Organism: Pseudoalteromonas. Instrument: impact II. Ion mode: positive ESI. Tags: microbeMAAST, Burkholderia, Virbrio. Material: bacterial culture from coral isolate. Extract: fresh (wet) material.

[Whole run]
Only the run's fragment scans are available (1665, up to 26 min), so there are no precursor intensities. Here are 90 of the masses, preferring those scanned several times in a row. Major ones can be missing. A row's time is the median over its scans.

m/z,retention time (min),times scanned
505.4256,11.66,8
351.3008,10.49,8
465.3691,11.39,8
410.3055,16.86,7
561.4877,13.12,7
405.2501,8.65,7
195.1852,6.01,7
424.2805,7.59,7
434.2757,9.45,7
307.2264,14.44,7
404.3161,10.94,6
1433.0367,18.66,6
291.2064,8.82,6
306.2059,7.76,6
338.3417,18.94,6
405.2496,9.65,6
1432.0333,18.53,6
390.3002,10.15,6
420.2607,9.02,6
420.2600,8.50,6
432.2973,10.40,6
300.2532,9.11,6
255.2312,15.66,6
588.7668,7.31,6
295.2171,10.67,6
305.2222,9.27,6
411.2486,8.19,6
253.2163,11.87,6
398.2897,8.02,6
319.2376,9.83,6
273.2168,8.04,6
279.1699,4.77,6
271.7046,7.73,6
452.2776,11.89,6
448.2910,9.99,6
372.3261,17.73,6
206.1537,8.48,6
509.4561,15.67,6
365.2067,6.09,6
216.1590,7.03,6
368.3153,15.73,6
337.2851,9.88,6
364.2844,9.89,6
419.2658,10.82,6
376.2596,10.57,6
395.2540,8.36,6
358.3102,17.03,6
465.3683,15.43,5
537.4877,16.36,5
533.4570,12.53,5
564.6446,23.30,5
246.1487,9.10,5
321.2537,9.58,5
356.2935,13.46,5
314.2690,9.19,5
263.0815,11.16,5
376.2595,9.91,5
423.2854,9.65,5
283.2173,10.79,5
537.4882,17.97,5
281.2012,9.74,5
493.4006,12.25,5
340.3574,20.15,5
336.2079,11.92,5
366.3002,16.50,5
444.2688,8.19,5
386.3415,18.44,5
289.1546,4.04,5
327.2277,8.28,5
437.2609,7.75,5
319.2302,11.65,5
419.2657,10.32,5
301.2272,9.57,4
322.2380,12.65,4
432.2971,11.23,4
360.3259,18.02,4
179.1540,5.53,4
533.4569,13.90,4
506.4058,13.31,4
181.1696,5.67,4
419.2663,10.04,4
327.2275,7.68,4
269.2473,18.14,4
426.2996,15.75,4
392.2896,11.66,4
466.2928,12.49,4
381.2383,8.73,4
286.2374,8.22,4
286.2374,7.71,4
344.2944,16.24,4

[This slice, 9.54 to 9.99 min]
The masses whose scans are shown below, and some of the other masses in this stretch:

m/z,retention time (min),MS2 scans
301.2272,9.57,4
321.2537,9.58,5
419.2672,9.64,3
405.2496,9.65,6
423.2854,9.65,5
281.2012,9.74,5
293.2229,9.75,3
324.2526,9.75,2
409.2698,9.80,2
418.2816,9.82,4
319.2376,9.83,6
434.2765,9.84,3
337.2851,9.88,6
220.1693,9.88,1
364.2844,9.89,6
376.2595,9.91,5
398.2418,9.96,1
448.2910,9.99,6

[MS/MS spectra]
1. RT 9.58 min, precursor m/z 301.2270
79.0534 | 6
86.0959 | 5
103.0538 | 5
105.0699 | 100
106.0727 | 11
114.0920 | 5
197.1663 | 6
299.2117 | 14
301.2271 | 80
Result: Ion C19H29N2O+, likely [M+H]+ of C19H28N2O; structure open. Estimated probability 0.95.
Ranked candidates for C19H28N2O [M+H]+: CCC12CN3CC(CC)(CN(C1)C3c1ccc(C)cc1)C2O (0.06); CCC12CN3CC(CC)(CN(C1)C3c1ccccc1C)C2O (0.05); CCC12CN3CC(CC)(CN(C1)C3c1cccc(C)c1)C2O (0.03); not listed (0.86)
Peak assignments: 79.0534 C6H7+; 86.0959 C5H12N+; 103.0538 C8H7+ (C11H22N2O lost); 105.0699 C8H9+ (C11H20N2O lost); 114.0920 C6H12NO+ (C13H17N lost); 301.2271 C19H29N2O+ precursor

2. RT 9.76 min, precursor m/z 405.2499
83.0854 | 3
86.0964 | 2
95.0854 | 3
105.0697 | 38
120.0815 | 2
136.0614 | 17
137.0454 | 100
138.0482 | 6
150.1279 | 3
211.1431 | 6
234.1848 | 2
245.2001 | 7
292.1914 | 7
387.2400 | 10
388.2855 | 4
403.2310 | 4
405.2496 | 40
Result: Ion C21H33N4O4+, likely [M+H]+ of C21H32N4O4; structure open. This scan alone may not settle the call. Estimated probability 0.73.
Peak assignments: 105.0697 C8H9+; 137.0454 C5H5N4O+; 211.1431 C11H19N2O2+ (C10H14N2O2 lost); 245.2001 C16H25N2+ (C5H8N2O4 lost); 292.1914 C17H26NO3+ (C4H7N3O lost); 387.2400 C21H31N4O3+ (H2O lost); 405.2496 C21H33N4O4+ precursor

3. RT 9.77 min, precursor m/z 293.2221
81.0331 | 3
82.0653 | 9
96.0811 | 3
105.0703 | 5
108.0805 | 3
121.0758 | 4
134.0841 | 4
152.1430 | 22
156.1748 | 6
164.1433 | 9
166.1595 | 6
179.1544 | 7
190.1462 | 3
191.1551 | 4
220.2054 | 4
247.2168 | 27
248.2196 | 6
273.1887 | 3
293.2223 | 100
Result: The ion is C17H29N2O2+. Estimated probability 0.98.
Peak assignments: 81.0331 C5H5O+; 82.0653 C5H8N+; 96.0811 C6H10N+ (C11H19NO2 lost); 105.0703 C8H9+ (C9H20N2O2 lost); 108.0805 C7H10N+ (C10H19NO2 lost); 121.0758 C7H9N2+ (C10H20O2 lost); 134.0841 C8H10N2+•; 152.1430 C10H18N+ (C7H11NO2 lost); 156.1748 C10H22N+ (C7H7NO2 lost); 164.1433 C11H18N+ (C6H11NO2 lost); 166.1595 C11H20N+ (C6H9NO2 lost); 179.1544 C11H19N2+ (C6H10O2 lost); 191.1551 C12H19N2+ (C5H10O2 lost); 220.2054 C15H26N+ (C2H3NO2 lost); 247.2168 C16H27N2+ (CH2O2 lost); 293.2223 C17H29N2O2+ precursor

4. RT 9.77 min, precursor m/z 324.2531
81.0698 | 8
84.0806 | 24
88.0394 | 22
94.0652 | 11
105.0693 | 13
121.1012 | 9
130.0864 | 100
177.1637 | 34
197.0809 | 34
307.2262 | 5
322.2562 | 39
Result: Best ion formula, uncertain: C19H34NO3+. Estimated probability 0.80.
Peak assignments: 81.0698 C6H9+; 84.0806 C5H10N+; 88.0394 C3H6NO2+; 94.0652 C6H8N+; 105.0693 C8H9+; 121.1012 C9H13+; 130.0864 C6H12NO2+ (C13H22O lost); 177.1637 C13H21+ (C6H13NO3 lost); 307.2262 C19H31O3+ (NH3 lost)

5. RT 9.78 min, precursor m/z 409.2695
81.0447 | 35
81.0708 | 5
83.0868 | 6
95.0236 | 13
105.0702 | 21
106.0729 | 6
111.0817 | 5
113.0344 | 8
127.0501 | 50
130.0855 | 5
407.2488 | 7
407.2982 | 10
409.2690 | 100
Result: Best ion formula, uncertain: C22H37N2O5+. This ion alone may not settle the call. Estimated probability 0.61.
Peak assignments: 81.0447 C4H5N2+; 81.0708 C6H9+; 95.0236 C4H3N2O+; 105.0702 C8H9+; 113.0344 C4H5N2O2+; 127.0501 C5H7N2O2+; 130.0855 C6H12NO2+; 409.2690 C22H37N2O5+ precursor

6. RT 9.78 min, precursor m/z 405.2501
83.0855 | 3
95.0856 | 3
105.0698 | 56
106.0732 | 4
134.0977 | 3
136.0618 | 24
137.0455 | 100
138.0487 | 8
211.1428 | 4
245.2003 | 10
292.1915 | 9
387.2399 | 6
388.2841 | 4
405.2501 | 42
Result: Best ion formula, uncertain: C21H33N4O4+. This scan alone may not settle the call. Estimated probability 0.72.
Peak assignments: 105.0698 C8H9+; 137.0455 C5H5N4O+; 245.2003 C16H25N2+ (C5H8N2O4 lost); 292.1915 C17H26NO3+ (C4H7N3O lost); 387.2399 C21H31N4O3+ (H2O lost); 405.2501 C21H33N4O4+ precursor

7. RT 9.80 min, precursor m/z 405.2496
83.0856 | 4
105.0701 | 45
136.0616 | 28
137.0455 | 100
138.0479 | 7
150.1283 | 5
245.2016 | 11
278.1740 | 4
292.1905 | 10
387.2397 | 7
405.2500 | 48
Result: Ion C21H33N4O4+, likely [M+H]+ of C21H32N4O4; structure open. This scan alone may not settle the call. Estimated probability 0.71.
Peak assignments: 105.0701 C8H9+; 137.0455 C5H5N4O+; 150.1283 C10H16N+; 245.2016 C16H25N2+ (C5H8N2O4 lost); 278.1740 C16H24NO3+ (C5H9N3O lost); 292.1905 C17H26NO3+ (C4H7N3O lost); 387.2397 C21H31N4O3+ (H2O lost); 405.2500 C21H33N4O4+ precursor

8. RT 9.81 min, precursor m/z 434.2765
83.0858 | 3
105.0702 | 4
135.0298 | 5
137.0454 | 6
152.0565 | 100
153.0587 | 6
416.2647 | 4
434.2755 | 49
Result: Ion C22H36N5O4+, likely [M+H]+ of C22H35N5O4; structure open. Estimated probability 0.87.
Ranked candidates for C22H35N5O4 [M+H]+: O=C(O)CCCCCCCCCCCCCCCC(=O)Nc1nc2[nH]cnc2c(=O)[nH]1 (in silico) (0.20); not listed (0.80)
Peak assignments: 105.0702 C8H9+; 135.0298 C5H3N4O+; 137.0454 C5H5N4O+; 152.0565 C5H6N5O+; 434.2755 C22H36N5O4+ precursor

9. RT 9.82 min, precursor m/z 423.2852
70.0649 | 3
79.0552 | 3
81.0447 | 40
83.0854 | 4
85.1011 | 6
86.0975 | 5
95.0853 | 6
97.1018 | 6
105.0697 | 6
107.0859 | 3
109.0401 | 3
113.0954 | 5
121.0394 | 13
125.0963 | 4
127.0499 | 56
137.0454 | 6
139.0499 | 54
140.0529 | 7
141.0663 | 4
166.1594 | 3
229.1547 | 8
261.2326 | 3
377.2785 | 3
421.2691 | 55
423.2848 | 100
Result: Best formula C23H38N2O5 as [M+H]+; not identified further.
Peak assignments: 70.0649 C4H8N+; 81.0447 C4H5N2+; 83.0854 C6H11+; 85.1011 C6H13+; 95.0853 C7H11+; 97.1018 C7H13+; 105.0697 C8H9+; 107.0859 C8H11+; 109.0401 C5H5N2O+; 113.0954 C7H13O+; 121.0394 C6H5N2O+; 125.0963 C8H13O+; 127.0499 C5H7N2O2+; 139.0499 C6H7N2O2+; 141.0663 C6H9N2O2+; 166.1594 C11H20N+; 229.1547 C11H21N2O3+ (C12H18O2 lost); 261.2326 C17H29N2+ (C6H10O5 lost); 377.2785 C22H37N2O3+ (CH2O2 lost); 423.2848 C23H39N2O5+ precursor

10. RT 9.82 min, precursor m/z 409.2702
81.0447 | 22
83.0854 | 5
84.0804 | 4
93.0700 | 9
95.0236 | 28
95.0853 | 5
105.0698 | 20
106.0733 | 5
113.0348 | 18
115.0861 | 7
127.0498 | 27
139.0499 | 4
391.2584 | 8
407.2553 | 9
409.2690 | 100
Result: Formula candidates: C22H37N2O5+, score 0.87. The first would be C22H36N2O5 as [M+H]+. If C22H37N2O5+: peaks explained: 391.2584 C22H35N2O4+, 139.0499 C6H7N2O2+, 127.0498 C5H7N2O2+, 115.0861 C5H11N2O+, 113.0348 C4H5N2O2+, 105.0698 C8H9+, 95.0853 C7H11+, 95.0236 C4H3N2O+, 93.0700 C7H9+, 84.0804 C5H10N+, 83.0854 C6H11+, 81.0447 C4H5N2+. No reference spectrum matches.

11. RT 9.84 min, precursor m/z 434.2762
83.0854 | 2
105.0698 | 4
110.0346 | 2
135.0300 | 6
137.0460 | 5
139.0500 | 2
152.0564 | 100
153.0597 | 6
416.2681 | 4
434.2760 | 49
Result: Ion C22H36N5O4+, likely [M+H]+ of C22H35N5O4; structure open. Estimated probability 0.87.
Ranked candidates for C22H35N5O4 [M+H]+: O=C(O)CCCCCCCCCCCCCCCC(=O)Nc1nc2[nH]cnc2c(=O)[nH]1 (in silico) (0.20); not listed (0.80)
Peak assignments: 135.0300 C5H3N4O+; 137.0460 C5H5N4O+; 152.0564 C5H6N5O+; 434.2760 C22H36N5O4+ precursor

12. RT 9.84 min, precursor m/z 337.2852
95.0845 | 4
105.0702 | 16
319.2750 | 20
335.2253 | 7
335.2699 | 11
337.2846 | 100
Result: Mass differences fit H2O to 319.2750. Formula candidates: C20H37N2O2+, score 0.89. The first would be C20H36N2O2 as [M+H]+. If C20H37N2O2+: peaks explained: 319.2750 C20H35N2O+, 105.0702 C8H9+, 95.0845 C7H11+. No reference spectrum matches.

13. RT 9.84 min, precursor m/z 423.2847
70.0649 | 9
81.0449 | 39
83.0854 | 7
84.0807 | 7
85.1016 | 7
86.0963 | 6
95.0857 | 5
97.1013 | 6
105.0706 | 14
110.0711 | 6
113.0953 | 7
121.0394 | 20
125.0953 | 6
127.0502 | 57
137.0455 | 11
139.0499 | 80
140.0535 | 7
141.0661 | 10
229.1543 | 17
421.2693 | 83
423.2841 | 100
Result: Formula candidates: C23H39N2O5+, score 0.65. If C23H39N2O5+: assigned ions: 229.1543 C11H21N2O3+, 141.0661 C6H9N2O2+, 139.0499 C6H7N2O2+, 127.0502 C5H7N2O2+, 125.0953 C8H13O+, 121.0394 C6H5N2O+, 113.0953 C7H13O+, 105.0706 C8H9+, 97.1013 C7H13+, 95.0857 C7H11+, 86.0963 C5H12N+, 85.1016 C6H13+, 84.0807 C5H10N+, 83.0854 C6H11+, 81.0449 C4H5N2+, 70.0649 C4H8N+. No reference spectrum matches.

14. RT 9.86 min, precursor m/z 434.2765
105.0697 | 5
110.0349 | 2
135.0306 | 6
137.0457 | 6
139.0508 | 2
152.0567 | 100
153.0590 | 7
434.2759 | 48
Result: Ion C22H36N5O4+, likely [M+H]+ of C22H35N5O4; structure open. Estimated probability 0.88.
Ranked candidates for C22H35N5O4 [M+H]+: O=C(O)CCCCCCCCCCCCCCCC(=O)Nc1nc2[nH]cnc2c(=O)[nH]1 (in silico) (0.20); not listed (0.80)
Peak assignments: 105.0697 C8H9+; 135.0306 C5H3N4O+; 137.0457 C5H5N4O+; 152.0567 C5H6N5O+; 434.2759 C22H36N5O4+ precursor

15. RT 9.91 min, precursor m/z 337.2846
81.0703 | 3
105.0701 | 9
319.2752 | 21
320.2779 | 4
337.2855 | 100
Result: Best ion formula, uncertain: C20H37N2O2+. Estimated probability 0.68.
Peak assignments: 81.0703 C6H9+; 105.0701 C8H9+; 319.2752 C20H35N2O+ (H2O lost); 337.2855 C20H37N2O2+ precursor

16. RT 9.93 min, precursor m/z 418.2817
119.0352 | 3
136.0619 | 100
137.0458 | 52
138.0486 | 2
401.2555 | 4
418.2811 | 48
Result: Ion C22H36N5O3+, likely [M+H]+ of C22H35N5O3; structure open. Estimated probability 0.81.
Ranked candidates for C22H35N5O3 [M+H]+: O=C(O)CCCCCCCCCCCCCCCC(=O)Nc1ncnc2nc[nH]c12 (in silico) (0.16); CCCCCCCCCCCC(=O)Nc1ncnc2c1ncn2C1CCC(CO)O1 (0.07); not listed (0.77)
Peak assignments: 136.0619 C5H6N5+; 137.0458 C5H5N4O+; 418.2811 C22H36N5O3+ precursor

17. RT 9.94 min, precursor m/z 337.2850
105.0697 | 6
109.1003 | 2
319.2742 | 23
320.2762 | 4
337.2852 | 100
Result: Best ion formula, uncertain: C20H37N2O2+. Estimated probability 0.68.
Peak assignments: 105.0697 C8H9+; 109.1003 C8H13+; 319.2742 C20H35N2O+ (H2O lost); 337.2852 C20H37N2O2+ precursor

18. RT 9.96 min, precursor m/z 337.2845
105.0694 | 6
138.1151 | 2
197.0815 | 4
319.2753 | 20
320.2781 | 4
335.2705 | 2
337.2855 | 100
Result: Best ion formula, uncertain: C20H37N2O2+. Estimated probability 0.68.
Peak assignments: 105.0694 C8H9+; 319.2753 C20H35N2O+ (H2O lost); 337.2855 C20H37N2O2+ precursor

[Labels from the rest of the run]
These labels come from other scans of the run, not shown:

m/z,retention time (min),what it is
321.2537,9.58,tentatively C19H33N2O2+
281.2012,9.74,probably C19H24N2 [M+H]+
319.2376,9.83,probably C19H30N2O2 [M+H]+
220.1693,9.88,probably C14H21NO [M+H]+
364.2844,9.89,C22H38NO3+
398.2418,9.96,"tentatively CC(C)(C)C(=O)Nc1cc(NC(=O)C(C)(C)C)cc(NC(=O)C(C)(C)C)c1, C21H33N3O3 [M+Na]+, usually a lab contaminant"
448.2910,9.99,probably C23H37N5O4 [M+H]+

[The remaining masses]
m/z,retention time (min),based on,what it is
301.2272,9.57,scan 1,probably C19H28N2O [M+H]+
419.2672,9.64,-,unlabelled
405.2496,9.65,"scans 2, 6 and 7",probably C21H32N4O4 [M+H]+
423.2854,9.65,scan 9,probably C23H38N2O5 [M+H]+
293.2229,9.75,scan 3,C17H29N2O2+
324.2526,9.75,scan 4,tentatively C19H34NO3+
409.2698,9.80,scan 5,tentatively C22H37N2O5+
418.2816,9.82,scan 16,probably C22H35N5O3 [M+H]+
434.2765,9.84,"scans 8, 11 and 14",probably C22H35N5O4 [M+H]+
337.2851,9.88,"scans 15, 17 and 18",tentatively C20H37N2O2+
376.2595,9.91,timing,"probably [M+H]+ of the molecule that gives 398.2418 (C21H33N3O3), usually a lab contaminant"

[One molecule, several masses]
- At 9.96 min, 2 masses probably come from one molecule, tentatively CC(C)(C)C(=O)Nc1cc(NC(=O)C(C)(C)C)cc(NC(=O)C(C)(C)C)c1 (C21H33N3O3), usually a lab contaminant: 398.2418 [M+Na]+ and 376.2595 [M+H]+.